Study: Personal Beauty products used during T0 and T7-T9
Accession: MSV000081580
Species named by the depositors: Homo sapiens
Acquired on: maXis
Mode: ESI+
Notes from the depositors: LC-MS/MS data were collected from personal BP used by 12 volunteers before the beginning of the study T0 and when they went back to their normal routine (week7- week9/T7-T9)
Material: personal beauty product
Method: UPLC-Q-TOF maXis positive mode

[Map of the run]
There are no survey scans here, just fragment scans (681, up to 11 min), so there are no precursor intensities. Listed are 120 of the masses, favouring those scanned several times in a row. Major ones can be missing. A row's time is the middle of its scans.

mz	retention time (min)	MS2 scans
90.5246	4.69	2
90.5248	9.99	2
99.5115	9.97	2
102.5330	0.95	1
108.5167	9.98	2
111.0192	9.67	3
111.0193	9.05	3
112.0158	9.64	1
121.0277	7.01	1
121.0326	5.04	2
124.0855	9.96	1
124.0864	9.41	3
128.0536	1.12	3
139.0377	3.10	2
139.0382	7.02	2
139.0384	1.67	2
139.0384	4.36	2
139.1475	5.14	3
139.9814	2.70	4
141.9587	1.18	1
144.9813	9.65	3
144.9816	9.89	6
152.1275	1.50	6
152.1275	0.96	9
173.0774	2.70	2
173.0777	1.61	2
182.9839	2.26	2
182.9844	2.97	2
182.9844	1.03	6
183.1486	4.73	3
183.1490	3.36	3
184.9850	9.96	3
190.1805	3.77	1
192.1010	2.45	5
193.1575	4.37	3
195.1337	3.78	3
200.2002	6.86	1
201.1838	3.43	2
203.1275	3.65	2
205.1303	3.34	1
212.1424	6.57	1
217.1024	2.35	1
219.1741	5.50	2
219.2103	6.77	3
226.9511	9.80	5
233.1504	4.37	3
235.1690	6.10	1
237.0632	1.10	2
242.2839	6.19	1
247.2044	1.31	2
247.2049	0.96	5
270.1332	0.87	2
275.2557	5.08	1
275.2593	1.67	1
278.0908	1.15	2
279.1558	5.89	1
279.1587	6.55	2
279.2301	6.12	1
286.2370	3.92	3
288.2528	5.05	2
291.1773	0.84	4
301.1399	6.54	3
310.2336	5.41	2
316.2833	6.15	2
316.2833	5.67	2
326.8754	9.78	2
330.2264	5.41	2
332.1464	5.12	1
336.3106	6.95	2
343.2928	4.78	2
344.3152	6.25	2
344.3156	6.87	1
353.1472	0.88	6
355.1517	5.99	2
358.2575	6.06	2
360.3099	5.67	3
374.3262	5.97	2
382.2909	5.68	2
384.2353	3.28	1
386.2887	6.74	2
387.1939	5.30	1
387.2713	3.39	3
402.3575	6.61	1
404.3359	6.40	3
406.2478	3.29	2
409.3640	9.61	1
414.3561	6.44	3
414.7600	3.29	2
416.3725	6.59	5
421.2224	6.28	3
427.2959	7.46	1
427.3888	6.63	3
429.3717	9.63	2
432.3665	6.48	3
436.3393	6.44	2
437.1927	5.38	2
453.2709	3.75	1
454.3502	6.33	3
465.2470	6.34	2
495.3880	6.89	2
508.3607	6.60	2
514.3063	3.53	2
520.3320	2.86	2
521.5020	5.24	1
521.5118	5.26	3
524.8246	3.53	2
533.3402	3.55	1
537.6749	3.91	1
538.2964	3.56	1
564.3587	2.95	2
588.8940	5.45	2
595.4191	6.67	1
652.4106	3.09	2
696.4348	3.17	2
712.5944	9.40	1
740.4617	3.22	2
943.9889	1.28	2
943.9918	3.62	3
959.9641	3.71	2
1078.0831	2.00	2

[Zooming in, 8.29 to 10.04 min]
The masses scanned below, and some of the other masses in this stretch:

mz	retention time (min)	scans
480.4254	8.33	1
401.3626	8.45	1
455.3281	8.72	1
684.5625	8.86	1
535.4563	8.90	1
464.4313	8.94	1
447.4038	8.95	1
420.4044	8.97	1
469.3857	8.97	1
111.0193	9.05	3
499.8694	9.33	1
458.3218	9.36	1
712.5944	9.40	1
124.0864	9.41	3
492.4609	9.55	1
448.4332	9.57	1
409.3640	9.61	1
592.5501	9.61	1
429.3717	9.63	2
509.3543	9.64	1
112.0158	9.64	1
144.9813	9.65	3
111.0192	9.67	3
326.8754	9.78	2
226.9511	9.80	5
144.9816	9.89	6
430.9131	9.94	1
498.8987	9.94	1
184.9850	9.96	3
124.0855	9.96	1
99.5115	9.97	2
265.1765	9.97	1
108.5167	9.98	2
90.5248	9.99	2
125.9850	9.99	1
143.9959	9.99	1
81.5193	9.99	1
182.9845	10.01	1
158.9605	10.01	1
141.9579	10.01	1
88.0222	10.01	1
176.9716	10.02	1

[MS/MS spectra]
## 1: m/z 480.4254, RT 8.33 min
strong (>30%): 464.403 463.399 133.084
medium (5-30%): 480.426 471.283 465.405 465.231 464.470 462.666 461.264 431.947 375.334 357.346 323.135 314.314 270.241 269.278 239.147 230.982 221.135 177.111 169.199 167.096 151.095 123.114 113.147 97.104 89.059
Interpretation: Tentative composition C26H58NO6+. This ion alone may not settle the call. Confidence 0.77.
Annotated peaks: 151.095 C6H15O4+; 239.147 C10H23O6+; 463.399 C26H55O6+ loss of NH3; 480.426 precursor

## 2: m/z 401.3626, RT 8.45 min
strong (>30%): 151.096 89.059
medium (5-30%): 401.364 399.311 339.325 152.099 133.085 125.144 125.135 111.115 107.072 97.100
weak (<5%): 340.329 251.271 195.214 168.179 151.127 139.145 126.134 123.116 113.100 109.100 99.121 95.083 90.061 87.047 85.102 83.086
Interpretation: Tentative composition C24H49O4+. This ion alone may not settle the call. Confidence 0.54.
Annotated peaks: 83.086 C6H11+; 97.100 C7H13+; 151.096 C6H15O4+; 339.325 C22H43O2+ loss of C2H6O2; 401.364 precursor

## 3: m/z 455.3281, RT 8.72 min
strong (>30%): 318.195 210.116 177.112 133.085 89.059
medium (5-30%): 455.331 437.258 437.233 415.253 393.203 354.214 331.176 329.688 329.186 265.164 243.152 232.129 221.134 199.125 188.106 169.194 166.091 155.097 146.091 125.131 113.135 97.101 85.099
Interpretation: By mass alone: 169.194 C12H25+, 146.091 C5H12N3O2+, 125.131 C9H17+, 97.101 C7H13+, 89.059 C4H9O2+.

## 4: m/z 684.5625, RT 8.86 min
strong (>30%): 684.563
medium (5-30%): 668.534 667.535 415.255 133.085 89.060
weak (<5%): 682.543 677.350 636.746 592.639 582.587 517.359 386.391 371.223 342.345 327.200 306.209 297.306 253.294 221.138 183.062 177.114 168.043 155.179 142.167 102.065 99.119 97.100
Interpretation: Tentative composition C36H78NO10+. Confidence 0.58.
Annotated peaks: 97.100 C7H13+; 155.179 C11H23+; 306.209 C18H28NO3+; 327.200 C14H31O8+; 415.255 C18H39O10+; 667.535 C36H75O10+ loss of NH3; 668.534 C35H74NO10+ loss of CH4; 684.563 precursor

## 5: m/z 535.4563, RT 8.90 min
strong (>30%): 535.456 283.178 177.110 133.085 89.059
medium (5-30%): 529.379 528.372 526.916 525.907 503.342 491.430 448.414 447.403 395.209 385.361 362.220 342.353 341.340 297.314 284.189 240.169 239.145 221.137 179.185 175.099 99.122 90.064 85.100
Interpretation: Tentative composition C30H63O7+.

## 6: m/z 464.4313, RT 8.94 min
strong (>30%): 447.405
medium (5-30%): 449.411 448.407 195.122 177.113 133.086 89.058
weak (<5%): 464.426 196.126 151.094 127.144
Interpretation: [M+NH4]+ of C26H54O5; a weak lead is 2-[2-[2-(2-octadecoxyethoxy)ethoxy]ethoxy]ethanol, CCCCCCCCCCCCCCCCCCOCCOCCOCCOCCO or something close to it. Confidence 0.54. Likely class: Organooxygen compounds.
Annotated peaks: 195.122 C8H19O5+; 447.405 C26H55O5+ loss of NH3; 464.426 precursor

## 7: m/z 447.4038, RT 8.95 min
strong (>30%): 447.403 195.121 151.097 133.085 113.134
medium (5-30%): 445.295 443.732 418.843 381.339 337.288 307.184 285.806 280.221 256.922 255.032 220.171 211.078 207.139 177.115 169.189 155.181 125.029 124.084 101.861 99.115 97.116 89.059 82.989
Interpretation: Elutes with scan 6, and together they fit one molecule, C26H54O5, as [M+NH4]+ there and [M+H]+ here. The ion is then C26H55O5+.

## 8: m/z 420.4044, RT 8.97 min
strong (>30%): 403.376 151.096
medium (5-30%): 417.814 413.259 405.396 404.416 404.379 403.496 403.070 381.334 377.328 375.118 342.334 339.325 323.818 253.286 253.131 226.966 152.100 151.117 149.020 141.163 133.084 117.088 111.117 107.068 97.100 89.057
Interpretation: Likely formula C24H50O4 ([M+NH4]+, ion C24H54NO4+). Confidence 0.75.
Possible structures for C24H50O4 [M+NH4]+ (probability): 2-[2-(2-octadecoxyethoxy)ethoxy]ethanol, CCCCCCCCCCCCCCCCCCOCCOCCOCCO: 43%; other: 57%
Annotated peaks: 97.100 C7H13+; 111.117 C8H15+; 141.163 C10H21+; 151.096 C6H15O4+; 339.325 C22H43O2+; 342.334 C21H44NO2+; 403.376 C24H51O4+ loss of NH3

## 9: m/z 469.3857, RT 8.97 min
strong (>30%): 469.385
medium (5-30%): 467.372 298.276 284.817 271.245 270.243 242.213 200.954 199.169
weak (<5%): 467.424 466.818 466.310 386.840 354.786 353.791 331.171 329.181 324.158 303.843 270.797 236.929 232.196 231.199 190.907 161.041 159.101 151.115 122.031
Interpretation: Appears at about the same time as scan 6, and together they fit one molecule, C26H54O5, as [M+NH4]+ there and [M+Na]+ here. So this ion is probably C26H54NaO5+.

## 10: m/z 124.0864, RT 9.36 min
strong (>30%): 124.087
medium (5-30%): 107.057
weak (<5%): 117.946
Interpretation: The ion is C6H10N3+. This scan alone may not settle the call.

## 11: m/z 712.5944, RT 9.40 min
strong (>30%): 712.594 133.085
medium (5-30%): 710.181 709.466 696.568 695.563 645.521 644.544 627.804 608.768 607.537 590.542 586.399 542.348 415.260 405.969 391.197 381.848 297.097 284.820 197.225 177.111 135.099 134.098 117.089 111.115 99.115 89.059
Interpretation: Tentative composition C38H82NO10+. Confidence 0.55.
Annotated peaks: 111.115 C8H15+; 197.225 C14H29+; 644.544 C37H74NO7+; 695.563 C38H79O10+ loss of NH3; 712.594 precursor

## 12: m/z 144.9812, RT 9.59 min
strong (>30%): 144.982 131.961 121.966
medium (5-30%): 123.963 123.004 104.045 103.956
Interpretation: Reads as inorganic or metal-containing ion. Confidence 0.80.

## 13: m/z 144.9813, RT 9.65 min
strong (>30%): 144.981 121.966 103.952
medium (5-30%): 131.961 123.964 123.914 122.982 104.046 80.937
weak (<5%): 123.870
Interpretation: Reads as inorganic or metal-containing ion. Confidence 0.80.

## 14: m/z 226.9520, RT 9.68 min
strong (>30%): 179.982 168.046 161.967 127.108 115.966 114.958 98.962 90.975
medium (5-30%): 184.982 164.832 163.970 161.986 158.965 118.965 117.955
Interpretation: Reads as salt cluster ion. This scan alone may not settle the call. Confidence 0.78.

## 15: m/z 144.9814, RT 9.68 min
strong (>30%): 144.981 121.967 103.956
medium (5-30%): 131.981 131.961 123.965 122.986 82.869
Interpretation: Reads as inorganic or metal-containing ion. Confidence 0.80.

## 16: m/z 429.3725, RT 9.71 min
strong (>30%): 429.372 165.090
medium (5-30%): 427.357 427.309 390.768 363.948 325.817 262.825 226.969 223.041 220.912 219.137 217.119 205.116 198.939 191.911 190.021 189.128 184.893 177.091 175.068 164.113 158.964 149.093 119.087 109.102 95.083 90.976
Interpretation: Tentative composition C29H49O2+. Much of the strong signal is not assigned to this ion.

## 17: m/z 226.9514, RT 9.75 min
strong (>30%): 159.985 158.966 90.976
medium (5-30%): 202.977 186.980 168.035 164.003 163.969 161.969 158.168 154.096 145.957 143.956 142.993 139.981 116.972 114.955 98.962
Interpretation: Reads as salt cluster ion. This scan alone may not settle the call. Confidence 0.78.

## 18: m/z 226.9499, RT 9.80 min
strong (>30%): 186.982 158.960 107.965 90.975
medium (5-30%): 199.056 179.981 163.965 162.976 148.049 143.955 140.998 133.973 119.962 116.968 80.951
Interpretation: Reads as salt cluster ion. This scan alone may not settle the call. Confidence 0.76.

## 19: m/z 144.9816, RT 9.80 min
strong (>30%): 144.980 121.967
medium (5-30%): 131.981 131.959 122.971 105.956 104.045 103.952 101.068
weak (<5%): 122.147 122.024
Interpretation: Reads as inorganic or metal-containing ion. Confidence 0.80.

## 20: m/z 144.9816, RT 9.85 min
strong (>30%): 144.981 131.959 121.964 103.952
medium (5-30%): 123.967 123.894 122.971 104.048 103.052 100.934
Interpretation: Reads as inorganic or metal-containing ion. Confidence 0.80.

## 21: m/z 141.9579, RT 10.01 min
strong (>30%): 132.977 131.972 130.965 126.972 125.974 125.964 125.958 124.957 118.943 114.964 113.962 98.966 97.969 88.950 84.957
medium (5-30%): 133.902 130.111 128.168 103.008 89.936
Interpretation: Reads as inorganic or metal-containing ion. This scan alone may not settle the call. Confidence 0.72.

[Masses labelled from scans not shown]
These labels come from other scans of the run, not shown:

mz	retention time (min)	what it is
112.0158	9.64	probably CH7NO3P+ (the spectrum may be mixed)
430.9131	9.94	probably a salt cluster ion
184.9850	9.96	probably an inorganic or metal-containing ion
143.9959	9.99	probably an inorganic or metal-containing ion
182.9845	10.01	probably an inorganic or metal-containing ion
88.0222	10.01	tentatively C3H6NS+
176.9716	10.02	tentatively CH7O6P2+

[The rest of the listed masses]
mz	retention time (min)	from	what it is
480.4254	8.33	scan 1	tentatively C26H58NO6+
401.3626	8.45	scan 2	tentatively C24H49O4+
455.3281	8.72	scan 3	unknown
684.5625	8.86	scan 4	tentatively C36H78NO10+
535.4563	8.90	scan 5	tentatively C30H63O7+
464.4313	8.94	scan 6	tentatively 2-[2-[2-(2-octadecoxyethoxy)ethoxy]ethoxy]ethanol or an isomer, C26H54O5 [M+NH4]+, usually a lab contaminant
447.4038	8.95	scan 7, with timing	probably [M+H]+ of the molecule that gives 464.4313 (C26H54O5), usually a lab contaminant
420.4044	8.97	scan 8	probably C24H50O4 [M+NH4]+
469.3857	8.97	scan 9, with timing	probably [M+Na]+ of the molecule that gives 464.4313 (C26H54O5), usually a lab contaminant
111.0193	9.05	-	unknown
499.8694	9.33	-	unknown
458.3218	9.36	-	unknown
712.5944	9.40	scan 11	tentatively C38H82NO10+
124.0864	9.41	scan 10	probably C6H10N3+
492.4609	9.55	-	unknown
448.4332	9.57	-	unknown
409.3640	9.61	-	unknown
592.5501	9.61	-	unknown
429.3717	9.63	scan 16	tentatively C29H49O2+ (the spectrum may be mixed)
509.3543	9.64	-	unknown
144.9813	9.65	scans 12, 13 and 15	probably an inorganic or metal-containing ion
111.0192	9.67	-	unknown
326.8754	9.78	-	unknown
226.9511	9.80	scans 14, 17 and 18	probably a salt cluster ion
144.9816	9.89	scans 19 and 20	probably an inorganic or metal-containing ion
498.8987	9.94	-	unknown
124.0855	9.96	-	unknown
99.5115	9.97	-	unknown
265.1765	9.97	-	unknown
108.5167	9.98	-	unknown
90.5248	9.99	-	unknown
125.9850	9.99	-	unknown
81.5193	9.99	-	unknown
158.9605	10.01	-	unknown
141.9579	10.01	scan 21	probably an inorganic or metal-containing ion

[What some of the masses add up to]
- At 8.94 min, 3 masses probably come from one molecule, tentatively 2-[2-[2-(2-octadecoxyethoxy)ethoxy]ethoxy]ethanol or an isomer (C26H54O5), usually a lab contaminant: 464.4313 [M+NH4]+, 447.4038 [M+H]+ and 469.3857 [M+Na]+.